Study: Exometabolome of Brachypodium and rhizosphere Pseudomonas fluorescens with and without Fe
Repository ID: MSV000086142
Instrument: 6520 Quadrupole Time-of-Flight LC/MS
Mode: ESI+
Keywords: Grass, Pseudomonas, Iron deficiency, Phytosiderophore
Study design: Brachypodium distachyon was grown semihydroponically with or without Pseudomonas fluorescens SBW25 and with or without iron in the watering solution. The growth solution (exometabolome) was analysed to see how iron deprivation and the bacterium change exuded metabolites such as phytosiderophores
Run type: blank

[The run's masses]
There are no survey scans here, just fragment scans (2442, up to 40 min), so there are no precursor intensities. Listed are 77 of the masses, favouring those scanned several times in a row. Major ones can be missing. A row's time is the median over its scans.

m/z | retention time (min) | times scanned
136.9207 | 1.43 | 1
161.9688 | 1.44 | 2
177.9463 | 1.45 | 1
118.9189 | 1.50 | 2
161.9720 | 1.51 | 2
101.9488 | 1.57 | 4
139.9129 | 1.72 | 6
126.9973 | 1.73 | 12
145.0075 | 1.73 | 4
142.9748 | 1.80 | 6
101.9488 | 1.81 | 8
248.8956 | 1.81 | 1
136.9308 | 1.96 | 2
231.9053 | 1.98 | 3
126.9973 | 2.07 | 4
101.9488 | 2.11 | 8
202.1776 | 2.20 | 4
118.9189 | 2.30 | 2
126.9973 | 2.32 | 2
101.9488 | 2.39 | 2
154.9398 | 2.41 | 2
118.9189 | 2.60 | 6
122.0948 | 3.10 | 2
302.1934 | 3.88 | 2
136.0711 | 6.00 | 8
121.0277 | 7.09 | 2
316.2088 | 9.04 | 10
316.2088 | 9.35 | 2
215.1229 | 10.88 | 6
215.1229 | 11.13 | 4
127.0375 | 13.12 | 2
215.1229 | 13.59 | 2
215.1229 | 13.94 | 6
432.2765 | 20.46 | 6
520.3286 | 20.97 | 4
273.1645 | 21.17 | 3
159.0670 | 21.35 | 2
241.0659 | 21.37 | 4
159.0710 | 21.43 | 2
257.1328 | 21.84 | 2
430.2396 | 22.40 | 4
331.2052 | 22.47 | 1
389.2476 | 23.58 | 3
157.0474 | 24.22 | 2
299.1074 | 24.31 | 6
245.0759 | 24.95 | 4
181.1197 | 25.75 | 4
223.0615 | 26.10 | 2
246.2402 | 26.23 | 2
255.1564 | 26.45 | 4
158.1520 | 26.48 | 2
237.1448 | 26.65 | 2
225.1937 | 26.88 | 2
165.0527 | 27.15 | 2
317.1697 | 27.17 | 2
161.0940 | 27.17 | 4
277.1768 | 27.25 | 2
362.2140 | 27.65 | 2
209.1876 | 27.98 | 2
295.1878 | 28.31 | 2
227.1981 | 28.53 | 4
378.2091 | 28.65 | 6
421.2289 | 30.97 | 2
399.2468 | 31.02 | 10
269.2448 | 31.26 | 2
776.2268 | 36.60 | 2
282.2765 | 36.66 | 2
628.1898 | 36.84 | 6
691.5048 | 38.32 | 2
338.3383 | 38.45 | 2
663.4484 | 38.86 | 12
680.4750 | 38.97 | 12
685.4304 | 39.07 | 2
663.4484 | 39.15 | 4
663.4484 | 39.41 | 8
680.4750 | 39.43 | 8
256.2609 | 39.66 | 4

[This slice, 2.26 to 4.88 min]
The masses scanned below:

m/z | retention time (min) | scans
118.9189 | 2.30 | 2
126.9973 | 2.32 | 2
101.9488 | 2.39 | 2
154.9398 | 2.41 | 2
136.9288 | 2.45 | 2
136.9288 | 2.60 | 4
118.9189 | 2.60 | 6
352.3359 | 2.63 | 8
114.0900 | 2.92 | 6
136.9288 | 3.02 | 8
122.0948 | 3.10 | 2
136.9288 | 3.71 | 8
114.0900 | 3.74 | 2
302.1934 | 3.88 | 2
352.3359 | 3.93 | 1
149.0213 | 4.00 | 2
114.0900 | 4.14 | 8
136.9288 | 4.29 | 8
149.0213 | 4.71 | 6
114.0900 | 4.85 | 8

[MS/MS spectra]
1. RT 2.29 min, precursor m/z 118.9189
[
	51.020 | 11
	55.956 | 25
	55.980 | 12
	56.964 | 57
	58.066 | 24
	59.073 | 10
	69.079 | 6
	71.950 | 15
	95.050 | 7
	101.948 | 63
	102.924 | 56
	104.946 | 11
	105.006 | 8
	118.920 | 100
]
Likely inorganic or metal-containing ion. A better scan would help confirm this. Confidence 0.78.

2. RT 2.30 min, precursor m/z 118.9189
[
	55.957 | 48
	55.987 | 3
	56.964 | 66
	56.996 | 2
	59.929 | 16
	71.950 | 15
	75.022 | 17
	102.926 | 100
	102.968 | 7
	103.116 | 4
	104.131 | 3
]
Likely inorganic or metal-containing ion. Confidence 0.80.

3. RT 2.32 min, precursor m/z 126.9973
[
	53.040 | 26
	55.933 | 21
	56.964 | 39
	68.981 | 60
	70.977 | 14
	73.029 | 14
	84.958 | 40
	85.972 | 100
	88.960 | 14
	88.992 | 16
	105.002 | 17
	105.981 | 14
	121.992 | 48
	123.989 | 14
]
Not annotated.

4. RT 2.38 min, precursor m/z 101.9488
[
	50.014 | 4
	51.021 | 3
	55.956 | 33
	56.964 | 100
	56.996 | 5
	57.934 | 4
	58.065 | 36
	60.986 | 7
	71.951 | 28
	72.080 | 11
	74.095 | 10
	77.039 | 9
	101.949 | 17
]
Probably not a sample metabolite as such: calcium adduct ion, CaNO3+. Confidence 0.53.

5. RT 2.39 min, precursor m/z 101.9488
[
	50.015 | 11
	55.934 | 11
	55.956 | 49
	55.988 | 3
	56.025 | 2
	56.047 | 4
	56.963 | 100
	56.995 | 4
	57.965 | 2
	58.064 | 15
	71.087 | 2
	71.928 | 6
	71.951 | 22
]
Likely inorganic or metal-containing ion. Confidence 0.80.

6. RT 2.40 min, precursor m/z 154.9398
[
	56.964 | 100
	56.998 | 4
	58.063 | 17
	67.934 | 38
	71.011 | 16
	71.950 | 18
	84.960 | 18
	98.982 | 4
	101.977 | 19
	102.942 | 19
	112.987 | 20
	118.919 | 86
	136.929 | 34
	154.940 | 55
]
Neutral losses: H2O to 136.929, 2 H2O to 118.919, H3PO4 to 56.964.

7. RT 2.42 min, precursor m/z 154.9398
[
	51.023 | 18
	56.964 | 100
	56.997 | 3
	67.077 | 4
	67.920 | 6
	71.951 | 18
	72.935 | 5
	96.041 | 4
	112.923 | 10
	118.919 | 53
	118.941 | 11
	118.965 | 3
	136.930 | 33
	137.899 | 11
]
Neutral losses: H2O to 136.930, 2 H2O to 118.919, H3PO4 to 56.964.

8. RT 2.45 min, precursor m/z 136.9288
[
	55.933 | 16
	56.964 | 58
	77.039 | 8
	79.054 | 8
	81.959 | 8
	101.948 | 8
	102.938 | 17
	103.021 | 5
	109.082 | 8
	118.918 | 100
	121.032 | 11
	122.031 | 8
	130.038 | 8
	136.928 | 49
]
Likely inorganic or metal-containing ion. Confidence 0.80.

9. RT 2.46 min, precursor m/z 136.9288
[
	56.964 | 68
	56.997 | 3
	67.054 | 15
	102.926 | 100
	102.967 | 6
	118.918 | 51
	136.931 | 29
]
Likely inorganic or metal-containing ion. Confidence 0.80.

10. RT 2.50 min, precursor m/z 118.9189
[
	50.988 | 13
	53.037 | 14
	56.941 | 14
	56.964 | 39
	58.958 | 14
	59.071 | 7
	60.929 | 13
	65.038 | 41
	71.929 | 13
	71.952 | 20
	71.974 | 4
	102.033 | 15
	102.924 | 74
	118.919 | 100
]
Likely inorganic or metal-containing ion. A better scan would help confirm this. Confidence 0.78.

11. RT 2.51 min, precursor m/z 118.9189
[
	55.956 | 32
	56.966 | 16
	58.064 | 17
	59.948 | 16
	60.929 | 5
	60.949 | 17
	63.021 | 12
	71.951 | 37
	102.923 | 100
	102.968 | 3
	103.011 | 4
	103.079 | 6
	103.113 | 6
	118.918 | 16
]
Likely inorganic or metal-containing ion. Confidence 0.80.

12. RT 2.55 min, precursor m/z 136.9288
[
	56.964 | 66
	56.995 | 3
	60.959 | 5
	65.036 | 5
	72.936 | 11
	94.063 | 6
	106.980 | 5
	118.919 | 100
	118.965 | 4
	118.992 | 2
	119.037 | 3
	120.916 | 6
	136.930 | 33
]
Likely inorganic or metal-containing ion. Confidence 0.80.

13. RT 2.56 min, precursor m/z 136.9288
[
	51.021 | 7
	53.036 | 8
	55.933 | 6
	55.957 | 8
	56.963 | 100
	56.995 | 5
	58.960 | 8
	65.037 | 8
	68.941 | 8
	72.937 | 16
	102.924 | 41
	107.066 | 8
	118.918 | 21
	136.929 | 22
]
Likely inorganic or metal-containing ion. Confidence 0.80.

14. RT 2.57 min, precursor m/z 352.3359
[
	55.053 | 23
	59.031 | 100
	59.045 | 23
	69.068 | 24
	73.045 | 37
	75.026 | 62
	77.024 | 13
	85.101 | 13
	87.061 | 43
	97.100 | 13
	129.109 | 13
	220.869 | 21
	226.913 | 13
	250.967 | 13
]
Low-mass fragments fit 97.100 C7H13+, 85.101 C6H13+, 55.053 C4H7+.

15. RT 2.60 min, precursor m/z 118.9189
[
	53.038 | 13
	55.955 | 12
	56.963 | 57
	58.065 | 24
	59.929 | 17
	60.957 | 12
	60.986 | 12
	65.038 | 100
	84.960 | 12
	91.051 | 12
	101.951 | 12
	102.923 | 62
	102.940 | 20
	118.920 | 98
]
Likely inorganic or metal-containing ion. A better scan would help confirm this. Confidence 0.77.

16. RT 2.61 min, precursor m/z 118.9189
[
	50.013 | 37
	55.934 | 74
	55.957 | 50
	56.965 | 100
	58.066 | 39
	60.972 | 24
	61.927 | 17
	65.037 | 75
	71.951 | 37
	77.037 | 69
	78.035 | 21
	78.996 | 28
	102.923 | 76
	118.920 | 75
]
Likely inorganic or metal-containing ion. A better scan would help confirm this. Confidence 0.77.

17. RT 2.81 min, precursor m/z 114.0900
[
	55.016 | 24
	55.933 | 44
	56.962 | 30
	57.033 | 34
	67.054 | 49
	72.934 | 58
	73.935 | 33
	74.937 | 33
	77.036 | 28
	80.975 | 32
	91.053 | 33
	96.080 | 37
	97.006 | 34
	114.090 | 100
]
Ion formula probably C6H12NO+. Some main peaks are unassigned, so the spectrum may be mixed.

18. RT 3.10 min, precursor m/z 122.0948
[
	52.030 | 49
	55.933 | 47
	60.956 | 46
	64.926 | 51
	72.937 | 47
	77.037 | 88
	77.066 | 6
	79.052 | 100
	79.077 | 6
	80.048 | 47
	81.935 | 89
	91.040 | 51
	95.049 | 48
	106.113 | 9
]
Ion formula probably C8H12N+. A better scan would help confirm this. Some main peaks are unassigned, so the spectrum may be mixed.

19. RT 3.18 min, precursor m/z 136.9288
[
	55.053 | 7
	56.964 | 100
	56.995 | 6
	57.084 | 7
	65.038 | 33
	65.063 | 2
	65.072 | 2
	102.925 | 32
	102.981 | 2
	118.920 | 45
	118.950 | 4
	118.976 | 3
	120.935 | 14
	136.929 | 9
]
Likely inorganic or metal-containing ion. Confidence 0.80.

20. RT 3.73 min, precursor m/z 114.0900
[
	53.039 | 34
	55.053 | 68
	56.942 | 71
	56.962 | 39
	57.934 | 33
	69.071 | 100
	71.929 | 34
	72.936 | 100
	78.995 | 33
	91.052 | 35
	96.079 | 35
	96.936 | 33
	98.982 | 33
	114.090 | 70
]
Ion formula probably C6H12NO+. Some main peaks are unassigned, so the spectrum may be mixed.

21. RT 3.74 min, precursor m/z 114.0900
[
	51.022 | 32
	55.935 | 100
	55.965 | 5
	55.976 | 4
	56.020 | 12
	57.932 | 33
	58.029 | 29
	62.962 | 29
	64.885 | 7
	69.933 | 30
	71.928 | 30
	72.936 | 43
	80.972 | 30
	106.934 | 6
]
Ion formula probably C6H12NO+. A better scan would help confirm this. Some main peaks are unassigned, so the spectrum may be mixed.

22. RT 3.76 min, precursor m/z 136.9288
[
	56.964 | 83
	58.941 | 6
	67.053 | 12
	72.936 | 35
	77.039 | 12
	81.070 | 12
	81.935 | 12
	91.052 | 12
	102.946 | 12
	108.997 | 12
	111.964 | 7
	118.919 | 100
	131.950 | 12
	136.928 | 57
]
Likely inorganic or metal-containing ion. Confidence 0.80.

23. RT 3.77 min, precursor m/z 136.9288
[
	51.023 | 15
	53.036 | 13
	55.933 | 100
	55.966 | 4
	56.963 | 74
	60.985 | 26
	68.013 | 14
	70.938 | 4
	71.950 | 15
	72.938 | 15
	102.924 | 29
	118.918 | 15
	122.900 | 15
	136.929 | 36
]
Likely inorganic or metal-containing ion. Confidence 0.80.

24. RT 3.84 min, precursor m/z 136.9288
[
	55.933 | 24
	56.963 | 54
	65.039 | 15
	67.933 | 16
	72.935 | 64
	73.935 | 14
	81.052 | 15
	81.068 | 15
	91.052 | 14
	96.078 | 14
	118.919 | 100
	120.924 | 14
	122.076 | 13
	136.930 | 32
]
Likely inorganic or metal-containing ion. Confidence 0.80.

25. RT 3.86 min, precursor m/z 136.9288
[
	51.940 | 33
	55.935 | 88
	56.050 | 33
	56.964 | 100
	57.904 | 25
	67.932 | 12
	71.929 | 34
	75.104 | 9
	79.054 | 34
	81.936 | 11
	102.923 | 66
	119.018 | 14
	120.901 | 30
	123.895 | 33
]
Likely inorganic or metal-containing ion. A better scan would help confirm this. Confidence 0.78.

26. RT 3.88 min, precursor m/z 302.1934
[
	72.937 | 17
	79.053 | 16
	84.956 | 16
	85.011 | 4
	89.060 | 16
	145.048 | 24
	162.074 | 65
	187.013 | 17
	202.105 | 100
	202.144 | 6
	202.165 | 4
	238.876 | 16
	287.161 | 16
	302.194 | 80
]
Ion formula probably C15H28NO5+. A better scan would help confirm this. Confidence 0.81.
Peak formulas, by exact mass:
79.053 = C6H7+
89.060 = C4H9O2+
145.048 = C6H9O4+
162.074 = C6H12NO4+
202.105 = C9H16NO4+
302.194 = precursor

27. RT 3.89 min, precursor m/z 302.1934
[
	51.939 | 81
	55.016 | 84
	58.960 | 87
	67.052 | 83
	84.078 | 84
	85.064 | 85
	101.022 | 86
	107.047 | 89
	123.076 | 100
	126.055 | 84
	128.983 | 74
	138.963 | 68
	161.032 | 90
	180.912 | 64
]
Ion formula probably C15H28NO5+. Some main peaks are unassigned, so the spectrum may be mixed.

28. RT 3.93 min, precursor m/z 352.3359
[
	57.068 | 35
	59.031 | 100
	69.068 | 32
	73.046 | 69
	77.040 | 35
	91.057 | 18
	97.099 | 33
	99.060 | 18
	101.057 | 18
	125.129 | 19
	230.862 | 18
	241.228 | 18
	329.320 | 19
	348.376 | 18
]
No confident match or formula.

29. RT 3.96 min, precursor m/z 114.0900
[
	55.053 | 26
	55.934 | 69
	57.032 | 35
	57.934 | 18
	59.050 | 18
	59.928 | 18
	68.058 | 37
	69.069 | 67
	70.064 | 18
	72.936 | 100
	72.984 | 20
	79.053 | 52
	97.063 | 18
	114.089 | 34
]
C6H12NO+; most likely C6H11NO as [M+H]+. No structure assigned. Some main peaks are unassigned, so the spectrum may be mixed.

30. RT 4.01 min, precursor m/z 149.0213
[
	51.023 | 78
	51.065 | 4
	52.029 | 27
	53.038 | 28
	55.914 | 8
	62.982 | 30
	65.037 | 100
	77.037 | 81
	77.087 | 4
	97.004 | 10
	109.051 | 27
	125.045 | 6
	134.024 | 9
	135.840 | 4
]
Ion formula probably C8H5O3+. A better scan would help confirm this. Confidence 0.69.
Peak formulas, by exact mass:
51.023 = C4H3+
65.037 = C5H5+
77.037 = C6H5+

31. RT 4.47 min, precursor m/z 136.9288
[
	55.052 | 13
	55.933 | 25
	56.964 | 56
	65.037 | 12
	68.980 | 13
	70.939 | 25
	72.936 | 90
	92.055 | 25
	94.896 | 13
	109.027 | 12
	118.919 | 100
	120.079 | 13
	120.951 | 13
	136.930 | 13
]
Likely inorganic or metal-containing ion. A better scan would help confirm this. Confidence 0.78.

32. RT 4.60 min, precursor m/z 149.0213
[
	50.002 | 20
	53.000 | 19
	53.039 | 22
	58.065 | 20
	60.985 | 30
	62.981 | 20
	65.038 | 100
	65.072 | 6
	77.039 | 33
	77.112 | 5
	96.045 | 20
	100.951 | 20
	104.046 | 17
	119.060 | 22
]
Ion formula probably C8H5O3+. A better scan would help confirm this. Some main peaks are unassigned, so the spectrum may be mixed.

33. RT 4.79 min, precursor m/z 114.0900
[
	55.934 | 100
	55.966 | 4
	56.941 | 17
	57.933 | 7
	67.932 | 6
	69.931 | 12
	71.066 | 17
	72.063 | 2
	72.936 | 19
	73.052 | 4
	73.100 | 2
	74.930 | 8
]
Likely inorganic or metal-containing ion. Confidence 0.80.

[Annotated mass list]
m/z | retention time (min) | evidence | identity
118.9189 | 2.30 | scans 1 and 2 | probably an inorganic or metal-containing ion
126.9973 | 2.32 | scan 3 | unlabelled
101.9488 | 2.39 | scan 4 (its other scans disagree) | probably a calcium adduct ion
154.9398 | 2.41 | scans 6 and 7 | unlabelled
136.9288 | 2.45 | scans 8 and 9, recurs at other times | probably an inorganic or metal-containing ion (perhaps background, or a peak's tail)
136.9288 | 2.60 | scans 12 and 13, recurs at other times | probably an inorganic or metal-containing ion (perhaps background, or a peak's tail)
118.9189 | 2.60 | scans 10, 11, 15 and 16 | probably an inorganic or metal-containing ion
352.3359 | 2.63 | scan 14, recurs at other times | unlabelled (perhaps background, or a peak's tail)
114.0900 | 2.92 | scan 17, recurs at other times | tentatively C6H12NO+ (the spectrum may be mixed) (perhaps background, or a peak's tail)
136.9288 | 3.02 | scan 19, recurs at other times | probably an inorganic or metal-containing ion (perhaps background, or a peak's tail)
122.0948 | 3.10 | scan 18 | tentatively C8H12N+ (the spectrum may be mixed)
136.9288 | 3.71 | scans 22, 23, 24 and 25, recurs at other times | probably an inorganic or metal-containing ion (perhaps background, or a peak's tail)
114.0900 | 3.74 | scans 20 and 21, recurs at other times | tentatively C6H12NO+ (the spectrum may be mixed) (perhaps background, or a peak's tail)
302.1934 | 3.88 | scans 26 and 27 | tentatively C15H28NO5+
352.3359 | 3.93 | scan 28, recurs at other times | unlabelled (perhaps background, or a peak's tail)
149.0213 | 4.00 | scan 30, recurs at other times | tentatively C8H5O3+ (perhaps background, or a peak's tail)
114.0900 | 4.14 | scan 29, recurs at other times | probably C6H11NO [M+H]+ (the spectrum may be mixed) (perhaps background, or a peak's tail)
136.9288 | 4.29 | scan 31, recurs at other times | probably an inorganic or metal-containing ion (perhaps background, or a peak's tail)
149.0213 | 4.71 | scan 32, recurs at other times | tentatively C8H5O3+ (the spectrum may be mixed) (perhaps background, or a peak's tail)
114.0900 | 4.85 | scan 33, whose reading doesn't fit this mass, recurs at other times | unlabelled (perhaps background, or a peak's tail)